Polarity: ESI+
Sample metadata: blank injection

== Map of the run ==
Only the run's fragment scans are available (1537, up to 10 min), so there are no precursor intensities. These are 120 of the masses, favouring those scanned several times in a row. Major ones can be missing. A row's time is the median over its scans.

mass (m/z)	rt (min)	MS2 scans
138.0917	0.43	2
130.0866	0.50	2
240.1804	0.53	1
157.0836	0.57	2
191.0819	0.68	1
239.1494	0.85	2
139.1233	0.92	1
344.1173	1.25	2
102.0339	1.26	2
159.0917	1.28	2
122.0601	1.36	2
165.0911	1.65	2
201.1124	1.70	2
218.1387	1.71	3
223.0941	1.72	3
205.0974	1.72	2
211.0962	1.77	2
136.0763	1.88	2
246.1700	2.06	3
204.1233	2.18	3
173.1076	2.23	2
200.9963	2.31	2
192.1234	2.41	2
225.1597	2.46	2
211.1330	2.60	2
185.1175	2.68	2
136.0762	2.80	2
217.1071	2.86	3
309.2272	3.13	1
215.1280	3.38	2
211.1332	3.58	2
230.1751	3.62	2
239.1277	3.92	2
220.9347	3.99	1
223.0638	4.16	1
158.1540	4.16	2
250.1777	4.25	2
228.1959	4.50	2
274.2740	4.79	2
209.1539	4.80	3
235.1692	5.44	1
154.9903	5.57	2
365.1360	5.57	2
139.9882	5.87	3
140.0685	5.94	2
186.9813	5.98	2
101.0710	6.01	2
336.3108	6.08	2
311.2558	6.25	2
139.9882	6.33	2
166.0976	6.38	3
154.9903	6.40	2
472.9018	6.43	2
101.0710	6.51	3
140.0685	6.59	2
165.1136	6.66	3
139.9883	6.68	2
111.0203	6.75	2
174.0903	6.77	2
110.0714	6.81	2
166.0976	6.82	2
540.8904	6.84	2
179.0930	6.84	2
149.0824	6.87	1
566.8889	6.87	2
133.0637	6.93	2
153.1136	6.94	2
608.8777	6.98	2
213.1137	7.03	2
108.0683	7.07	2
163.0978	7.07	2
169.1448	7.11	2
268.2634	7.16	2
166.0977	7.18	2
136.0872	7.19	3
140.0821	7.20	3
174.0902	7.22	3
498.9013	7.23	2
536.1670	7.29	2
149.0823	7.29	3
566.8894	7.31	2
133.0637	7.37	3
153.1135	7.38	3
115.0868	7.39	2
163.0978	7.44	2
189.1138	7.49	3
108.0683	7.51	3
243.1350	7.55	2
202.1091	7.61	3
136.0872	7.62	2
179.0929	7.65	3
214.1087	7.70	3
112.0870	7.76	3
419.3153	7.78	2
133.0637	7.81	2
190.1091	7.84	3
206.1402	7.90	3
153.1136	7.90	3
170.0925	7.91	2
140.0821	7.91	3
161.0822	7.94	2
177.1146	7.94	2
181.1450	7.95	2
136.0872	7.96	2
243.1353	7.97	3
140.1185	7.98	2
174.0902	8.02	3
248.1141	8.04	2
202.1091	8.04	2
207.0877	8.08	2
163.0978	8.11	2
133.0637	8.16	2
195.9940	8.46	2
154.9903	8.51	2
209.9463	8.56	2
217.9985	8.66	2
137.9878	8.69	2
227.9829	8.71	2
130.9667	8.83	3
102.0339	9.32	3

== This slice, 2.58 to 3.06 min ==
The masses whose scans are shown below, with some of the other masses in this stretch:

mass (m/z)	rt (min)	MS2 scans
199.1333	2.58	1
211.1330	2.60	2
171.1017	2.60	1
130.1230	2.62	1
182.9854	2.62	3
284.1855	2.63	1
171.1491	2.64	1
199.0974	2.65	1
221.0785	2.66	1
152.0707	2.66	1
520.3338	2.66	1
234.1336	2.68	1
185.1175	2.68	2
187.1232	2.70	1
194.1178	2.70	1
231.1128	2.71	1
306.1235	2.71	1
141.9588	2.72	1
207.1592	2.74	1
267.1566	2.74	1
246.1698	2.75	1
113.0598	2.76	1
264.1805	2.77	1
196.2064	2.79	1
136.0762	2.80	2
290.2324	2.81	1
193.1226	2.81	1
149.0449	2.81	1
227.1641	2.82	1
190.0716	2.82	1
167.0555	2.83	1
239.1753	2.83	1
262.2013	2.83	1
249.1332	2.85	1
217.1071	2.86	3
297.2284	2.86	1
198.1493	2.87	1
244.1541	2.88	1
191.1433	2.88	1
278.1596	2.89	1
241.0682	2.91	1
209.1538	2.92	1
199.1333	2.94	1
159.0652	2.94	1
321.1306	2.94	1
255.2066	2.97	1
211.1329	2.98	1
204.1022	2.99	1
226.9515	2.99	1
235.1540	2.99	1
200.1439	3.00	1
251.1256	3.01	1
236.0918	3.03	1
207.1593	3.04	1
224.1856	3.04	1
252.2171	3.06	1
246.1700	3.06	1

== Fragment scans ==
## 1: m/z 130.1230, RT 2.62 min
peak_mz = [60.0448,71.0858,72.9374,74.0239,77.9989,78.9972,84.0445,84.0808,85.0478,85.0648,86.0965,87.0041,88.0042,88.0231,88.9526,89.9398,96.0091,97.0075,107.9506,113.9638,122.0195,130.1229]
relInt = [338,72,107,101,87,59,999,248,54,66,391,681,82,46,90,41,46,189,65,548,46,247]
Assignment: Mass differences fit C2H6O to 84.0808. Fragment formulas: 86.0965 C5H12N+, 84.0808 C5H10N+, 71.0858 C5H11+, 60.0448 C2H6NO+. Tentative composition C7H16NO+. Some main peaks are unassigned, so the spectrum may be mixed.

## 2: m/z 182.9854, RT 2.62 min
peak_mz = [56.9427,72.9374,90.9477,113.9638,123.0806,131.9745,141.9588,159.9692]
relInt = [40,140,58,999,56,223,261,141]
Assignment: Likely inorganic or metal-containing ion.

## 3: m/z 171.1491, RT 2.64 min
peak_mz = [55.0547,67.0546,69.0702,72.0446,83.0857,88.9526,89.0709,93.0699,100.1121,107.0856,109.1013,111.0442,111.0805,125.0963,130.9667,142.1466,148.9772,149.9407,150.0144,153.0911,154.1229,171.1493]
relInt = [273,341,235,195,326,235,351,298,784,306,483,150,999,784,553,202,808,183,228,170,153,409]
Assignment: Mass differences fit NH3 to 154.1229. Fragment formulas: 125.0963 C8H13O+, 111.0805 C7H11O+, 109.1013 C8H13+, 100.1121 C6H14N+. C9H19N2O+; most likely C9H18N2O as [M+H]+. No structure assigned.

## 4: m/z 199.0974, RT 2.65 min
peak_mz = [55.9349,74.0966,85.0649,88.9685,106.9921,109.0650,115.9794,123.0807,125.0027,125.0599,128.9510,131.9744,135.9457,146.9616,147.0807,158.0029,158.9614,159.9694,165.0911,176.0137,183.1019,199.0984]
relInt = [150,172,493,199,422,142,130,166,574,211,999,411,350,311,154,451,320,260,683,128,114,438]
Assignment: Composition C10H15O4+; not identified further. A better scan would help confirm this. Some main peaks are unassigned, so the spectrum may be mixed.

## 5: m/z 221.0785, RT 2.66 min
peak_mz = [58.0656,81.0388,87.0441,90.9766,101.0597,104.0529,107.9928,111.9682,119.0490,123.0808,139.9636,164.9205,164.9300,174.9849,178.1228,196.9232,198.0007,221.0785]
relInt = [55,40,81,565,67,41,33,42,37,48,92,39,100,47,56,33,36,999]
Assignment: Tentative composition C10H14NaO4+. Another ion of the same compound would help confirm this.

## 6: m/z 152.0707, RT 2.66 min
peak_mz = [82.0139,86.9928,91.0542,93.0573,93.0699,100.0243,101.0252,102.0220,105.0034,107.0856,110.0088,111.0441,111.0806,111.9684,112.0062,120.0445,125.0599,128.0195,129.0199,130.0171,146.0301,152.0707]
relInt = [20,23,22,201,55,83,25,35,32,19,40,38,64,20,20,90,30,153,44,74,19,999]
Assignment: Mass differences fit HCN to 125.0599, CH4O to 120.0445. Fragments: 120.0445 C7H6NO+, 111.0441 C6H7O2+, 93.0699 C7H9+. C8H10NO2+; most likely C8H9NO2 as [M+H]+. No structure assigned.

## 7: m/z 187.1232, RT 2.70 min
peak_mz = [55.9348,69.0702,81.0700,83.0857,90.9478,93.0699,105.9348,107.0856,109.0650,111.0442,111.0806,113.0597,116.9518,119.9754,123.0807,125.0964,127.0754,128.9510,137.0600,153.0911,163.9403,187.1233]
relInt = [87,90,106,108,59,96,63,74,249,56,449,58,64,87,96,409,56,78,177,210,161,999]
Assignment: Low-mass fragments fit 107.0856 C8H11+, 93.0699 C7H9+, 83.0857 C6H11+, 81.0700 C6H9+, 69.0702 C5H9+. Formula: undetermined. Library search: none.

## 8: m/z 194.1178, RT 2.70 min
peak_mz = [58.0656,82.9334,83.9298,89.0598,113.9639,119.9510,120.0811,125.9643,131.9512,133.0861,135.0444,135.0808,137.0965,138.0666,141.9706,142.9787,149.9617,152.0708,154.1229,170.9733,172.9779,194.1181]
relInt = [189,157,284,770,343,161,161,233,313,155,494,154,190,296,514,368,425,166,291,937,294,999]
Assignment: Mass differences fit C3H6 to 152.0708, C3H9N to 135.0444. Tentative composition C11H16NO2+. A better scan would help confirm this. Some main peaks are unassigned, so the spectrum may be mixed.

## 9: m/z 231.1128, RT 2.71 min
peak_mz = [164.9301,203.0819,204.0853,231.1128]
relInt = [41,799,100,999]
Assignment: Mass differences fit C2H4 to 203.0819. C13H15N2O2+; most likely C13H14N2O2 as [M+H]+. No structure assigned.

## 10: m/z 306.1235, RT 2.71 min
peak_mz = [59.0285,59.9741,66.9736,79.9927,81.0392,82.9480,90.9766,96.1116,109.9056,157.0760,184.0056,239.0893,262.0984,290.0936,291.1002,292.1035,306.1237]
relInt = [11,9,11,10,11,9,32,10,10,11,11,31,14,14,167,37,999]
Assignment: Low-mass fragments fit 157.0760 C10H9N2+. Tentative formulas, best first: C18H16N3O2+ 0.21. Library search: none.

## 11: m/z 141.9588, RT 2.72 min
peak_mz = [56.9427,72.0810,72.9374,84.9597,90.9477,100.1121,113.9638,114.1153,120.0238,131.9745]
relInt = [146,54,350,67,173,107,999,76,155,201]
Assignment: Likely inorganic or metal-containing ion.

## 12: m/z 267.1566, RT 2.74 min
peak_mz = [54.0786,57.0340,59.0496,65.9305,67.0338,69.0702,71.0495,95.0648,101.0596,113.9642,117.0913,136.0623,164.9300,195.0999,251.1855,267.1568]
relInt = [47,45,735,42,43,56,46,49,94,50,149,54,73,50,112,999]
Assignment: C13H24NaO4+; most likely C13H24O4 as [M+Na]+. No structure assigned. A better scan would help confirm this.

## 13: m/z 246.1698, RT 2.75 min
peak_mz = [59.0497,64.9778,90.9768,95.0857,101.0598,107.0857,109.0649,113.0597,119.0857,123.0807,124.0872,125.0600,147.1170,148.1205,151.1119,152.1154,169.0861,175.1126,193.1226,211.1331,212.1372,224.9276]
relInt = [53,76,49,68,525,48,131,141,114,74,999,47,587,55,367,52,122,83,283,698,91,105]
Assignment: Mass differences fit H2O + NH3 to 211.1331. Fragment formulas: 211.1331 C12H19O3+, 147.1170 C11H15+. C12H24NO4+; most likely C12H20O4 as [M+NH4]+. No structure assigned.

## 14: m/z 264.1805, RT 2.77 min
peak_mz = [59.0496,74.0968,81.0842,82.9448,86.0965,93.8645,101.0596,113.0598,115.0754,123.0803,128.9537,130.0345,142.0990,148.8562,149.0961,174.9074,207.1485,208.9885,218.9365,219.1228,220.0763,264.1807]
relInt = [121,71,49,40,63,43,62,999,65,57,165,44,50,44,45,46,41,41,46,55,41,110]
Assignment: Assigned ions: 115.0754 C6H11O2+, 113.0598 C6H9O2+, 101.0596 C5H9O2+, 59.0496 C3H7O+. C12H26NO5+; most likely C12H22O5 as [M+NH4]+. No structure assigned.

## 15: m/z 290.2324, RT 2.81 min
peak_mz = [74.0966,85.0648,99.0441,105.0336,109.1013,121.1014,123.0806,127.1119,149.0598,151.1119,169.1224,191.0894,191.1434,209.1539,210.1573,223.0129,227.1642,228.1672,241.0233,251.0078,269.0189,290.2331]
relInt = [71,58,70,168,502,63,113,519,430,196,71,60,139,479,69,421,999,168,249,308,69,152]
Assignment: Fragment formulas: 227.1642 C13H23O3+, 209.1539 C13H21O2+, 127.1119 C8H15O+, 109.1013 C8H13+. Tentative composition C15H32NO4+.

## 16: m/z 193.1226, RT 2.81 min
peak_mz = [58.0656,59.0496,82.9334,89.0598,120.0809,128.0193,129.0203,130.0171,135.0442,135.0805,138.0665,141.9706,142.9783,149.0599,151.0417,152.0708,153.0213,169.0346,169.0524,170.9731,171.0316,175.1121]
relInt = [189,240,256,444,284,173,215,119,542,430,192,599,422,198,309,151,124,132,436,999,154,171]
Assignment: Mass differences fit H2O to 175.1121. Low-mass fragments fit 120.0809 C8H10N+, 89.0598 C4H9O2+, 59.0496 C3H7O+, 58.0656 C3H8N+. Formula: undetermined. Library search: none.

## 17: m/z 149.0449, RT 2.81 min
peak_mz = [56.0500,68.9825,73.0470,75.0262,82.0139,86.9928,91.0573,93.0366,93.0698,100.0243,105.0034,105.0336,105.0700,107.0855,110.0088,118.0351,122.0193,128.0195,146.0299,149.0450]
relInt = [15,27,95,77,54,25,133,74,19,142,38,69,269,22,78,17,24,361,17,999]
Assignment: Formula: undetermined. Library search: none.

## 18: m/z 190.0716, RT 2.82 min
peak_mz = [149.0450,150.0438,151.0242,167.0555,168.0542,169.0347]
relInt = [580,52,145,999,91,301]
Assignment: Likely siloxane background ion.

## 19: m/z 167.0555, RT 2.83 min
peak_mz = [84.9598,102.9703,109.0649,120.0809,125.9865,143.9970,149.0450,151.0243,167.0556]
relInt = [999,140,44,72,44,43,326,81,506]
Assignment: Mass differences fit H2O to 149.0450. Formula: undetermined. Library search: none.

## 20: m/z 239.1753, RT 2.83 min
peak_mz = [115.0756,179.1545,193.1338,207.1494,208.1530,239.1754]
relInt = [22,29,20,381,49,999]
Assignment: Mass differences fit CH4O to 207.1494. Assigned product ions: 207.1494 C12H19N2O+, 193.1338 C11H17N2O+, 179.1545 C11H19N2+, 115.0756 C6H11O2+. C13H23N2O2+; most likely C13H22N2O2 as [M+H]+. No structure assigned.

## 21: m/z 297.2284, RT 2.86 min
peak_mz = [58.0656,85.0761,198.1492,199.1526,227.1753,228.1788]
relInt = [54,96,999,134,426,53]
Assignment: Tentative formulas, best first: C15H29N4O2+ 0.64. Top candidate: [M+H]+ of C15H28N4O2. Under C15H29N4O2+: peaks explained: 227.1753 C12H23N2O2+, 198.1492 C11H20NO2+, 85.0761 C4H9N2+, 58.0656 C3H8N+. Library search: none.

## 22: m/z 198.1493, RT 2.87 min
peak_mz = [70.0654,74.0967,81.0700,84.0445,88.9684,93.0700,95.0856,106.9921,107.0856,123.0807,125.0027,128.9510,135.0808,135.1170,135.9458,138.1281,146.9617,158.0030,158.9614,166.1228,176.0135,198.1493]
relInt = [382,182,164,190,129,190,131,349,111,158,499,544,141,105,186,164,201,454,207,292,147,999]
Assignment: Mass differences fit CH4O to 166.1228, C2H4O2 to 138.1281, C3H9NO2 to 107.0856. Composition C11H20NO2+; not identified further. Another ion of the same compound would help confirm this.

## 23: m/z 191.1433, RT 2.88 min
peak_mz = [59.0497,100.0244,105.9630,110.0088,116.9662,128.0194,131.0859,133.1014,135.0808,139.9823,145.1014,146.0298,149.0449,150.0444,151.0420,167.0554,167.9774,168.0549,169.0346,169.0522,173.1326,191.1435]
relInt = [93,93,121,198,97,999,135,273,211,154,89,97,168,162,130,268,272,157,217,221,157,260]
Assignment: Mass differences fit H2O to 173.1326, C4H8 to 135.0808. Assigned ions: 135.0808 C9H11O+, 133.1014 C10H13+. Tentative composition C13H19O+. Some main peaks are unassigned, so the spectrum may be mixed.

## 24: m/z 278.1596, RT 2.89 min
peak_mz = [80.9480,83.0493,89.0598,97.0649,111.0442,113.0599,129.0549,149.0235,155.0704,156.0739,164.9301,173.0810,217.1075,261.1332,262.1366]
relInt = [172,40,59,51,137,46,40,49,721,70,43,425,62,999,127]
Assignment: Mass differences fit NH3 to 261.1332. Assigned ions: 261.1332 C12H21O6+, 173.0810 C8H13O4+, 111.0442 C6H7O2+. Tentatively 1,4,7,10-tetraoxacyclohexadecane-11,16-dione, O=C1CCCCC(=O)OCCOCCOCCO1 (C12H20O6, [M+NH4]+).
Structure candidates for C12H20O6 [M+NH4]+, most likely first: 1,4,7,10-tetraoxacyclohexadecane-11,16-dione, O=C1CCCCC(=O)OCCOCCOCCO1 60% | none of these 40%

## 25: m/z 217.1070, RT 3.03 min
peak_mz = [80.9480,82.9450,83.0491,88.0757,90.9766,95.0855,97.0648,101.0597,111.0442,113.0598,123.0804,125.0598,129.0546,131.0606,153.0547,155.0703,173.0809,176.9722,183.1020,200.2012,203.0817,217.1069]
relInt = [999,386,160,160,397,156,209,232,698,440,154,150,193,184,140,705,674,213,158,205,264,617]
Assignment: Tentative composition C9H14N4NaO+.

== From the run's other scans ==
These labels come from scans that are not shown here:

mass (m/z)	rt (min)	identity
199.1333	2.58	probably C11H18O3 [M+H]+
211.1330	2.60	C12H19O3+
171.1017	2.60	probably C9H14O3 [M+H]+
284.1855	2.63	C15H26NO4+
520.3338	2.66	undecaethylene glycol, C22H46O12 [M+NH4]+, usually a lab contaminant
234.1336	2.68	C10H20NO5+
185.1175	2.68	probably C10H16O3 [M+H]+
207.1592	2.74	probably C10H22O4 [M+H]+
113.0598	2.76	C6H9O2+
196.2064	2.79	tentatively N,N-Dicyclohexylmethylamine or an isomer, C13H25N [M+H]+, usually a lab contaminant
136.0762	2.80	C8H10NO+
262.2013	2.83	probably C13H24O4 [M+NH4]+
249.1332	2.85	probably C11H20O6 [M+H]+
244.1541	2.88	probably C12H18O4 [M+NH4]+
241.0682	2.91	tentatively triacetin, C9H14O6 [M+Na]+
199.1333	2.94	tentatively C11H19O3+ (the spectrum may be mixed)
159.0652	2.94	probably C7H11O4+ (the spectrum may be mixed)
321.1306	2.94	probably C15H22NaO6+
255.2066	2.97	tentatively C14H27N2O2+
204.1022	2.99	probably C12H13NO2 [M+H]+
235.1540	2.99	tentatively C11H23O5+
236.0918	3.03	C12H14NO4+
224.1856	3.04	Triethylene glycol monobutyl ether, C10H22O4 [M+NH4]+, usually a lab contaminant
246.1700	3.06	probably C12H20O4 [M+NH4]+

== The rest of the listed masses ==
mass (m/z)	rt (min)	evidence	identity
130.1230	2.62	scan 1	tentatively C7H16NO+ (the spectrum may be mixed)
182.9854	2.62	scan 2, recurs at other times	probably an inorganic or metal-containing ion (perhaps background, or a peak's tail)
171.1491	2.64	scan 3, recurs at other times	probably C9H18N2O [M+H]+ (perhaps background, or a peak's tail)
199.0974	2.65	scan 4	probably C10H15O4+ (the spectrum may be mixed)
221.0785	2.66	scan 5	tentatively C10H14NaO4+
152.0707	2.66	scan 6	probably C8H9NO2 [M+H]+
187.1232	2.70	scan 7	unassigned
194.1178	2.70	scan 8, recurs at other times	tentatively C11H16NO2+ (the spectrum may be mixed) (perhaps background, or a peak's tail)
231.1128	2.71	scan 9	probably C13H14N2O2 [M+H]+
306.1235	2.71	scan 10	unassigned
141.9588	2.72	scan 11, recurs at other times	probably an inorganic or metal-containing ion (perhaps background, or a peak's tail)
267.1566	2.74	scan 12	probably C13H24O4 [M+Na]+
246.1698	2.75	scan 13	probably C12H20O4 [M+NH4]+
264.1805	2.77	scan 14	probably C12H22O5 [M+NH4]+
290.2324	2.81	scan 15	tentatively C15H32NO4+
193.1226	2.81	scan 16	unassigned
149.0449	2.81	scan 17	unassigned
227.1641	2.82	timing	probably [M+H-H2O]+ of the molecule that gives 262.2013 (C13H24O4)
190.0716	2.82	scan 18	probably a siloxane background ion
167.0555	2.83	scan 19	unassigned
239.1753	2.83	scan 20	probably C13H22N2O2 [M+H]+
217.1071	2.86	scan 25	tentatively C9H14N4NaO+
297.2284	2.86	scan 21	unassigned
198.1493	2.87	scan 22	probably C11H20NO2+
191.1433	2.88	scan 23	tentatively C13H19O+ (the spectrum may be mixed)
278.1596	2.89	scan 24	tentatively 1,4,7,10-tetraoxacyclohexadecane-11,16-dione, C12H20O6 [M+NH4]+, usually a lab contaminant
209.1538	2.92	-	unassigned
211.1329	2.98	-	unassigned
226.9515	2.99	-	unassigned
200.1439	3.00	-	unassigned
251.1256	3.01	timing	probably [M+Na]+ of the molecule that gives 246.1700 (C12H20O4)
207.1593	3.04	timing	probably [M+H]+ of the molecule that gives 224.1856 (Triethylene glycol monobutyl ether), usually a lab contaminant
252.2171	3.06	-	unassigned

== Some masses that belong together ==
- At 2.83 min, 2 masses probably come from one molecule, C13H24O4: 262.2013 [M+NH4]+ and 227.1641 [M+H-H2O]+.
- At 3.04 min, 2 masses probably come from one molecule, Triethylene glycol monobutyl ether (C10H22O4), usually a lab contaminant: 224.1856 [M+NH4]+ and 207.1593 [M+H]+.
- At 3.06 min, 2 masses probably come from one molecule, C12H20O4: 246.1700 [M+NH4]+ and 251.1256 [M+Na]+.